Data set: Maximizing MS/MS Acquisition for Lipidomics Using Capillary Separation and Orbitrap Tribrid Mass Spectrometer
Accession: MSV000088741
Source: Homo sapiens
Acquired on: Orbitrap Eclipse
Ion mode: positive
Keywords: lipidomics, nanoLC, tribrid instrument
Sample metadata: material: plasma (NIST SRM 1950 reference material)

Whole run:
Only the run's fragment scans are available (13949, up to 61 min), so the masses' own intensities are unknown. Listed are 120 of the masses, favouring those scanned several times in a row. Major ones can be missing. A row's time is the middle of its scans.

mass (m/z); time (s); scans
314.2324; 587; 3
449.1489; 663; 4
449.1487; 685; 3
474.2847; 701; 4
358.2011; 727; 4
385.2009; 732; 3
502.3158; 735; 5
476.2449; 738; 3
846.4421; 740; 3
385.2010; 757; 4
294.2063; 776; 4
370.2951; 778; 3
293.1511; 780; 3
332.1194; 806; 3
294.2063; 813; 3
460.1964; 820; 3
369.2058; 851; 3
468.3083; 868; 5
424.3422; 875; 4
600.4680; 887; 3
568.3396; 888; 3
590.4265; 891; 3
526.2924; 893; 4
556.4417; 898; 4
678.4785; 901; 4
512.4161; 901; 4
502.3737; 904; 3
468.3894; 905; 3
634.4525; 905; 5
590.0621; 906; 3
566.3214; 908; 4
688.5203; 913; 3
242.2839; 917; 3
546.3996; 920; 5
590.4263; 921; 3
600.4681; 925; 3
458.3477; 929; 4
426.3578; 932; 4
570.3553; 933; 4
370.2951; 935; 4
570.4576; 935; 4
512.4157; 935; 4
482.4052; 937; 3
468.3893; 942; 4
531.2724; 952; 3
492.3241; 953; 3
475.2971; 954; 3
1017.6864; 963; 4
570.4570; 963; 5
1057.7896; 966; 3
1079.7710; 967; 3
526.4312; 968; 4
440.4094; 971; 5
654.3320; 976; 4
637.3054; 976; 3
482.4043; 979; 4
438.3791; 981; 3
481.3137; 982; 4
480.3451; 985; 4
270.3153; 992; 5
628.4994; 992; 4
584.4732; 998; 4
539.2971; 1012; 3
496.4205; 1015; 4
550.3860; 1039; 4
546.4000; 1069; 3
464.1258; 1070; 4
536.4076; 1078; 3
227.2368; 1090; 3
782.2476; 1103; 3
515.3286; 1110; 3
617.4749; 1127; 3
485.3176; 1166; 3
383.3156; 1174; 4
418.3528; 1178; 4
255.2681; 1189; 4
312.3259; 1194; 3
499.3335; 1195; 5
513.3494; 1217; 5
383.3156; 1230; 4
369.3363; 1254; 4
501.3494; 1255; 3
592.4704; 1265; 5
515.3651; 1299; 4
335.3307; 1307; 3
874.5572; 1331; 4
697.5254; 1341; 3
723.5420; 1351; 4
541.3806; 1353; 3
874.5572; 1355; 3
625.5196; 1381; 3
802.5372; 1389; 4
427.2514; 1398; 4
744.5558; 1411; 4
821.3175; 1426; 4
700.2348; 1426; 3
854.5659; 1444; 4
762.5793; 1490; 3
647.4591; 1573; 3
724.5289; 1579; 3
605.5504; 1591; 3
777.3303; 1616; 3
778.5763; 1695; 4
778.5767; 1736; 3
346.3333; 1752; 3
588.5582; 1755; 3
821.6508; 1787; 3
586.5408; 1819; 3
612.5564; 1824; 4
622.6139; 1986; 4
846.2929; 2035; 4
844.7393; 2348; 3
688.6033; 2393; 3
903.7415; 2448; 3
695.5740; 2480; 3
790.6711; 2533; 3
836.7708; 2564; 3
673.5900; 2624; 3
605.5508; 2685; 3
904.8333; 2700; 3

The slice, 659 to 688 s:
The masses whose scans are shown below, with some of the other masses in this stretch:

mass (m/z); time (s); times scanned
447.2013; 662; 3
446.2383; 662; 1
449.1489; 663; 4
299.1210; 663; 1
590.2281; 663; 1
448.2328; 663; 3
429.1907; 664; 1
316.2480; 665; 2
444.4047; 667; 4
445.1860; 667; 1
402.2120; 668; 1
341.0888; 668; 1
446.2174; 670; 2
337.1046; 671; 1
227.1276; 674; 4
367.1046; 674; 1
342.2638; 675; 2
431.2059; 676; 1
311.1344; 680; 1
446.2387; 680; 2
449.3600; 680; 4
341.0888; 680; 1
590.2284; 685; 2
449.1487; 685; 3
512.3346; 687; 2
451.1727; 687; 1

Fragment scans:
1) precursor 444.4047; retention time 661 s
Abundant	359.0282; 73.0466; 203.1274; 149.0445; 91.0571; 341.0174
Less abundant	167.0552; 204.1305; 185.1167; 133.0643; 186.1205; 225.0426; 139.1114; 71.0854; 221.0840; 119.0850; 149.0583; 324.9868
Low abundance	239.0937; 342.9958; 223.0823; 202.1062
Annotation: C26H54NO4+; most likely C26H50O4 as [M+NH4]+. No structure assigned. Much of the strong signal is not assigned to this ion.

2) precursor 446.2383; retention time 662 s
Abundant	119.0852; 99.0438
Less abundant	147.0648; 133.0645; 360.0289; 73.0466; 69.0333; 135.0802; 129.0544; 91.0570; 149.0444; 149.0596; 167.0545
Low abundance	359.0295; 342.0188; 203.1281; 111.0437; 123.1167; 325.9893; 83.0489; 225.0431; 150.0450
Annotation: C21H36NO9+; most likely C21H32O9 as [M+NH4]+. No structure assigned. Confidence 0.73.
Annotated peaks:
- 69.0333 C4H5O+
- 83.0489 C5H7O+
- 99.0438 C5H7O2+
- 111.0437 C6H7O2+
- 119.0852 C9H11+
- 123.1167 C9H15+
- 129.0544 C6H9O3+
- 133.0645 C9H9O+
- 135.0802 C9H11O+
- 147.0648 C6H11O4+
- 149.0444 C5H9O5+
- 149.0596 C9H9O2+
- 167.0545 C5H11O6+
- 203.1281 C10H19O4+

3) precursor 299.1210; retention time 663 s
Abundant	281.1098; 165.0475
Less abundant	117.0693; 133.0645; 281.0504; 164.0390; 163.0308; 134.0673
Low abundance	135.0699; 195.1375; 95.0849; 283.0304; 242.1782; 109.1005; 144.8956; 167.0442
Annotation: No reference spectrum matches. Formula: undetermined. Losses from the precursor: H2O to 281.1098. By mass alone: 167.0442 C7H7N2O3+, 117.0693 C9H9+, 95.0849 C7H11+.

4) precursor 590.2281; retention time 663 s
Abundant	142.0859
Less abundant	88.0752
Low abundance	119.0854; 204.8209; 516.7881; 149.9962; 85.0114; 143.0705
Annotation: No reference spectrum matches. Formula: undetermined. By mass alone: 142.0859 C7H12NO2+, 119.0854 C9H11+, 88.0752 C4H10NO+.

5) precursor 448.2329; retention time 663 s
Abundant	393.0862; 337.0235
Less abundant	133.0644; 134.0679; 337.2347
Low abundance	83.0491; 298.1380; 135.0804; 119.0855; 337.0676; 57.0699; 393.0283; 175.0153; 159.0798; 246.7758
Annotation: Tentative composition C24H34NO7+. A better scan would help confirm this. Much of the strong signal is not assigned to this ion.

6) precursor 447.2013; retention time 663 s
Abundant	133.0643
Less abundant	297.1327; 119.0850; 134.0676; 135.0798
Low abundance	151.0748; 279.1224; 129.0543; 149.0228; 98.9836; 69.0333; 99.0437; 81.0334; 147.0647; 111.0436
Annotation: C24H31O8+; most likely C24H30O8 as [M+H]+. No structure assigned. Confidence 0.86. Class: Benzene and substituted derivatives.
Annotated peaks:
- 119.0850 C9H11+
- 129.0543 C6H9O3+
- 133.0643 C9H9O+
- 135.0798 C9H11O+
- 149.0228 C8H5O3+
- 151.0748 C9H11O2+
- 279.1224 C15H19O5+
- 297.1327 C15H21O6+

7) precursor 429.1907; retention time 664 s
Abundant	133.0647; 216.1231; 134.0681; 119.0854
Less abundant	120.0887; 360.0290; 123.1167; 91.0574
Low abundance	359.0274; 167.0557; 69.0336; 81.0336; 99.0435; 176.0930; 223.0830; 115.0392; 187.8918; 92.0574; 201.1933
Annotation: Composition C24H29O7+; not identified further. Another ion of the same compound would help confirm this. Confidence 0.95.
Annotated peaks:
- 69.0336 C4H5O+
- 81.0336 C5H5O+
- 99.0435 C5H7O2+
- 119.0854 C9H11+
- 123.1167 C9H15+
- 133.0647 C9H9O+

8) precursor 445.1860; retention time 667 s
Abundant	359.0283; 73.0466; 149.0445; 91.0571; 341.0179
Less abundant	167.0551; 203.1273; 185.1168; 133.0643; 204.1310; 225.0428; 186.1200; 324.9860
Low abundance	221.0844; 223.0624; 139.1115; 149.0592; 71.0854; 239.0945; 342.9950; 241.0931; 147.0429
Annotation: Reads as siloxane background ion. Confidence 0.95.

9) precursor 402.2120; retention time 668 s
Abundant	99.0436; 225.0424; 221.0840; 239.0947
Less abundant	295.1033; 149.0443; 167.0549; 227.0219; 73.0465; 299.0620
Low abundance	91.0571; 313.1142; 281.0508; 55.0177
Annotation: Reads as siloxane background ion. Confidence 0.95.

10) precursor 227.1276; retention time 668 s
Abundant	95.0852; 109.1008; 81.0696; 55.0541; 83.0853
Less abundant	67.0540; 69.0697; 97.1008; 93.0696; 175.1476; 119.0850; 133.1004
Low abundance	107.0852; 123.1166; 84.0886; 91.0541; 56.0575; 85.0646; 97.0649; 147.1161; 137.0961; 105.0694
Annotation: C12H19O4+; most likely C12H18O4 as [M+H]+. No structure assigned. Confidence 0.86.
Annotated peaks:
- 55.0541 C4H7+
- 67.0540 C5H7+
- 69.0697 C5H9+
- 81.0696 C6H9+
- 83.0853 C6H11+
- 85.0646 C5H9O+
- 91.0541 C7H7+
- 93.0696 C7H9+
- 95.0852 C7H11+
- 97.0649 C6H9O+
- 97.1008 C7H13+
- 105.0694 C8H9+
- 107.0852 C8H11+
- 109.1008 C8H13+
- 119.0850 C9H11+
- 123.1166 C9H15+
- 133.1004 C10H13+ (C2H6O4 lost)
- 137.0961 C9H13O+ (C3H6O3 lost)
- 147.1161 C11H15+ (CH4O4 lost)

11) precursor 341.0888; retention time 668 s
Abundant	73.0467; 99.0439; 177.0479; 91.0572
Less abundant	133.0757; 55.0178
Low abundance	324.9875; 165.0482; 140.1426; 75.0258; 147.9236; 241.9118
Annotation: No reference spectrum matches. Formula: undetermined. By mass alone: 133.0757 C8H9N2+, 99.0439 C5H7O2+, 55.0178 C3H3O+.

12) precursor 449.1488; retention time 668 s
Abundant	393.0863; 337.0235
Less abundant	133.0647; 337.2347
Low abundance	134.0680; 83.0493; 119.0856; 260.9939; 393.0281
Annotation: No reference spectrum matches. Candidate ion formulas, none certain: C20H25N4O6S+, score 0.61; C28H21N2O4+, score 0.11. The first would be C20H24N4O6S as [M+H]+. Under C20H25N4O6S+: assigned product ions: 393.0863 C16H17N4O6S+, 337.0235 C12H9N4O6S+, 133.0647 C9H9O+, 119.0856 C9H11+, 83.0493 C5H7O+.

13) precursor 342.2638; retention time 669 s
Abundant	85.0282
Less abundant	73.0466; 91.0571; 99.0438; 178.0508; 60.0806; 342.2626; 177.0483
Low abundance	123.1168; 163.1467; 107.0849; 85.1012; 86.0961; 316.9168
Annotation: Composition C19H36NO4+; not identified further. Confidence 1.00. Class: Fatty Acyls.
Annotated peaks:
- 60.0806 C3H10N+
- 85.0282 C4H5O2+
- 85.1012 C6H13+
- 86.0961 C5H12N+
- 99.0438 C5H7O2+
- 107.0849 C8H11+
- 123.1168 C9H15+
- 342.2626 precursor

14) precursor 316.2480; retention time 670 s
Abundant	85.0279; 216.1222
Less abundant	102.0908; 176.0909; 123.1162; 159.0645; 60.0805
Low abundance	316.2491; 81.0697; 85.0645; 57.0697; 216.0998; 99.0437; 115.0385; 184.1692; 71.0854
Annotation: Composition C17H34NO4+; not identified further. Confidence 0.94. Class: Fatty Acyls.
Annotated peaks:
- 57.0697 C4H9+
- 60.0805 C3H10N+
- 81.0697 C6H9+
- 85.0279 C4H5O2+
- 85.0645 C5H9O+
- 102.0908 C5H12NO+
- 123.1162 C9H15+
- 159.0645 C7H11O4+
- 176.0909 C7H14NO4+
- 216.1222 C10H18NO4+
- 316.2491 precursor

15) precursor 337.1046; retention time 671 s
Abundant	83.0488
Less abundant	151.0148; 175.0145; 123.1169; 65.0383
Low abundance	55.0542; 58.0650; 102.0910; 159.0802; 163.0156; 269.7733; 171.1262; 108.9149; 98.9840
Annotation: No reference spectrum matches. Formula: undetermined. By mass alone: 123.1169 C9H15+, 102.0910 C5H12NO+, 83.0488 C5H7O+, 65.0383 C5H5+, 58.0650 C3H8N+, 55.0542 C4H7+.

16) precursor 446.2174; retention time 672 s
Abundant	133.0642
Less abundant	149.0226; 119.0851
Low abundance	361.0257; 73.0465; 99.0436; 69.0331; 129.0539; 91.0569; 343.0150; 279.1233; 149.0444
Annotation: C24H32NO7+; most likely C24H28O7 as [M+NH4]+. No structure assigned. Confidence 0.82.
Annotated peaks:
- 99.0436 C5H7O2+
- 119.0851 C9H11+
- 133.0642 C9H9O+
- 149.0226 C8H5O3+

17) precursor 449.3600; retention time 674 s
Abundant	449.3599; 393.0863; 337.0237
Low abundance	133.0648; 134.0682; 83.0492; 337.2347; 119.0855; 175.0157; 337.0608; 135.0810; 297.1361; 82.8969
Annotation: Tentative composition C26H50NaO4+. Much of the strong signal is not assigned to this ion.

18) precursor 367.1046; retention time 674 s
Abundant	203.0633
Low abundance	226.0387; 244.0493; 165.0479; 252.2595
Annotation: Tentative composition C19H19N4S2+. Confidence 0.59.
Annotated peaks:
- 165.0479 C8H9N2S+
- 203.0633 C11H11N2S+

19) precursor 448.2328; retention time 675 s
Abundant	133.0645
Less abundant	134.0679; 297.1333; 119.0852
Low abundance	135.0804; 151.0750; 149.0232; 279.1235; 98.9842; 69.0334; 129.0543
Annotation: C24H34NO7+; most likely C24H30O7 as [M+NH4]+. No structure assigned. Confidence 0.87.
Annotated peaks:
- 69.0334 C4H5O+
- 119.0852 C9H11+
- 129.0543 C6H9O3+
- 133.0645 C9H9O+
- 135.0804 C9H11O+
- 149.0232 C8H5O3+
- 151.0750 C9H11O2+
- 297.1333 C15H21O6+

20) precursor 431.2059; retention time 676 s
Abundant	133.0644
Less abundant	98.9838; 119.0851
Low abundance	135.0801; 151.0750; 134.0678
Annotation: C24H31O7+; most likely C24H30O7 as [M+H]+. No structure assigned. Confidence 0.88. Class: Benzene and substituted derivatives.
Annotated peaks:
- 119.0851 C9H11+
- 133.0644 C9H9O+
- 135.0801 C9H11O+

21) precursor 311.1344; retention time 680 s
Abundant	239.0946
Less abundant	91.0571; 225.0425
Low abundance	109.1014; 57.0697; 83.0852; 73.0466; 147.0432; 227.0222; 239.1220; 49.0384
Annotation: Reads as siloxane background ion. A better scan would help confirm this. Confidence 0.93.

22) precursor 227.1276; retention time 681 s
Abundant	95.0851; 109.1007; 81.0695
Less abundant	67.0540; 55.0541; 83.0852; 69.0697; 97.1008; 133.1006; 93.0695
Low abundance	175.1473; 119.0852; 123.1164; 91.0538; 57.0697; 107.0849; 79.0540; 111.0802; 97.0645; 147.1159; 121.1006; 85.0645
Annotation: C12H19O4+; most likely C12H18O4 as [M+H]+. No structure assigned. Confidence 0.86.
Annotated peaks:
- 55.0541 C4H7+
- 57.0697 C4H9+
- 67.0540 C5H7+
- 69.0697 C5H9+
- 79.0540 C6H7+
- 81.0695 C6H9+
- 83.0852 C6H11+
- 85.0645 C5H9O+
- 91.0538 C7H7+
- 93.0695 C7H9+
- 95.0851 C7H11+
- 97.0645 C6H9O+
- 97.1008 C7H13+
- 107.0849 C8H11+
- 109.1007 C8H13+
- 111.0802 C7H11O+
- 119.0852 C9H11+
- 121.1006 C9H13+
- 123.1164 C9H15+
- 133.1006 C10H13+ (C2H6O4 lost)
- 147.1159 C11H15+ (CH4O4 lost)

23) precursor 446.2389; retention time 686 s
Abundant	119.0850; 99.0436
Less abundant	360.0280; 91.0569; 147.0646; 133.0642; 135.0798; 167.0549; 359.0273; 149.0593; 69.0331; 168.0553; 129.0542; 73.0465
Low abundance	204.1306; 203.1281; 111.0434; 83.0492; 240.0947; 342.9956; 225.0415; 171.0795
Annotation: C21H36NO9+; most likely C21H32O9 as [M+NH4]+. No structure assigned. Confidence 0.72.
Annotated peaks:
- 69.0331 C4H5O+
- 99.0436 C5H7O2+
- 111.0434 C6H7O2+
- 119.0850 C9H11+
- 129.0542 C6H9O3+
- 133.0642 C9H9O+
- 135.0798 C9H11O+
- 147.0646 C6H11O4+
- 149.0593 C9H9O2+
- 167.0549 C5H11O6+
- 203.1281 C10H19O4+

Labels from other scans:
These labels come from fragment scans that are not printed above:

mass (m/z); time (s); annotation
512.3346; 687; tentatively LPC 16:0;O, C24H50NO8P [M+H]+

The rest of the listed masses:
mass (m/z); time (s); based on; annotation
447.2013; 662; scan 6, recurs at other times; probably C24H30O8 [M+H]+ (perhaps background, or a peak's tail)
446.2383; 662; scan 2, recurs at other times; probably C21H32O9 [M+NH4]+ (perhaps background, or a peak's tail)
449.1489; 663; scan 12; unassigned
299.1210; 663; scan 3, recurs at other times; unassigned (perhaps background, or a peak's tail)
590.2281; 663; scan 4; unassigned
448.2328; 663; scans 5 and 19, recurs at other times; probably C24H30O7 [M+NH4]+ (perhaps background, or a peak's tail)
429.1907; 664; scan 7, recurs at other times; probably C24H29O7+ (perhaps background, or a peak's tail)
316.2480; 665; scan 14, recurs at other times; C17H34NO4+ (perhaps background, or a peak's tail)
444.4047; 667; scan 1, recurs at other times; probably C26H50O4 [M+NH4]+ (the spectrum may be mixed) (perhaps background, or a peak's tail)
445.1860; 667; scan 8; probably a siloxane background ion
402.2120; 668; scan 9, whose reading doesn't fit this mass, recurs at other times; unassigned (perhaps background, or a peak's tail)
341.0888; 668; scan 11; unassigned
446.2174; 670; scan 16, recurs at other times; probably C24H28O7 [M+NH4]+ (perhaps background, or a peak's tail)
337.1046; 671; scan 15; unassigned
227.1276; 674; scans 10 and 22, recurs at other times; probably C12H18O4 [M+H]+ (perhaps background, or a peak's tail)
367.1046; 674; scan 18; tentatively C19H19N4S2+
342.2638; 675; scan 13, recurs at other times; C19H36NO4+ (perhaps background, or a peak's tail)
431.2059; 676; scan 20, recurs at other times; probably C24H30O7 [M+H]+ (perhaps background, or a peak's tail)
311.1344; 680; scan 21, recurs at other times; probably a siloxane background ion (perhaps background, or a peak's tail)
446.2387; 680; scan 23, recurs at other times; probably C21H32O9 [M+NH4]+ (perhaps background, or a peak's tail)
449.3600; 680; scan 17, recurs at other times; tentatively C26H50NaO4+ (the spectrum may be mixed) (perhaps background, or a peak's tail)
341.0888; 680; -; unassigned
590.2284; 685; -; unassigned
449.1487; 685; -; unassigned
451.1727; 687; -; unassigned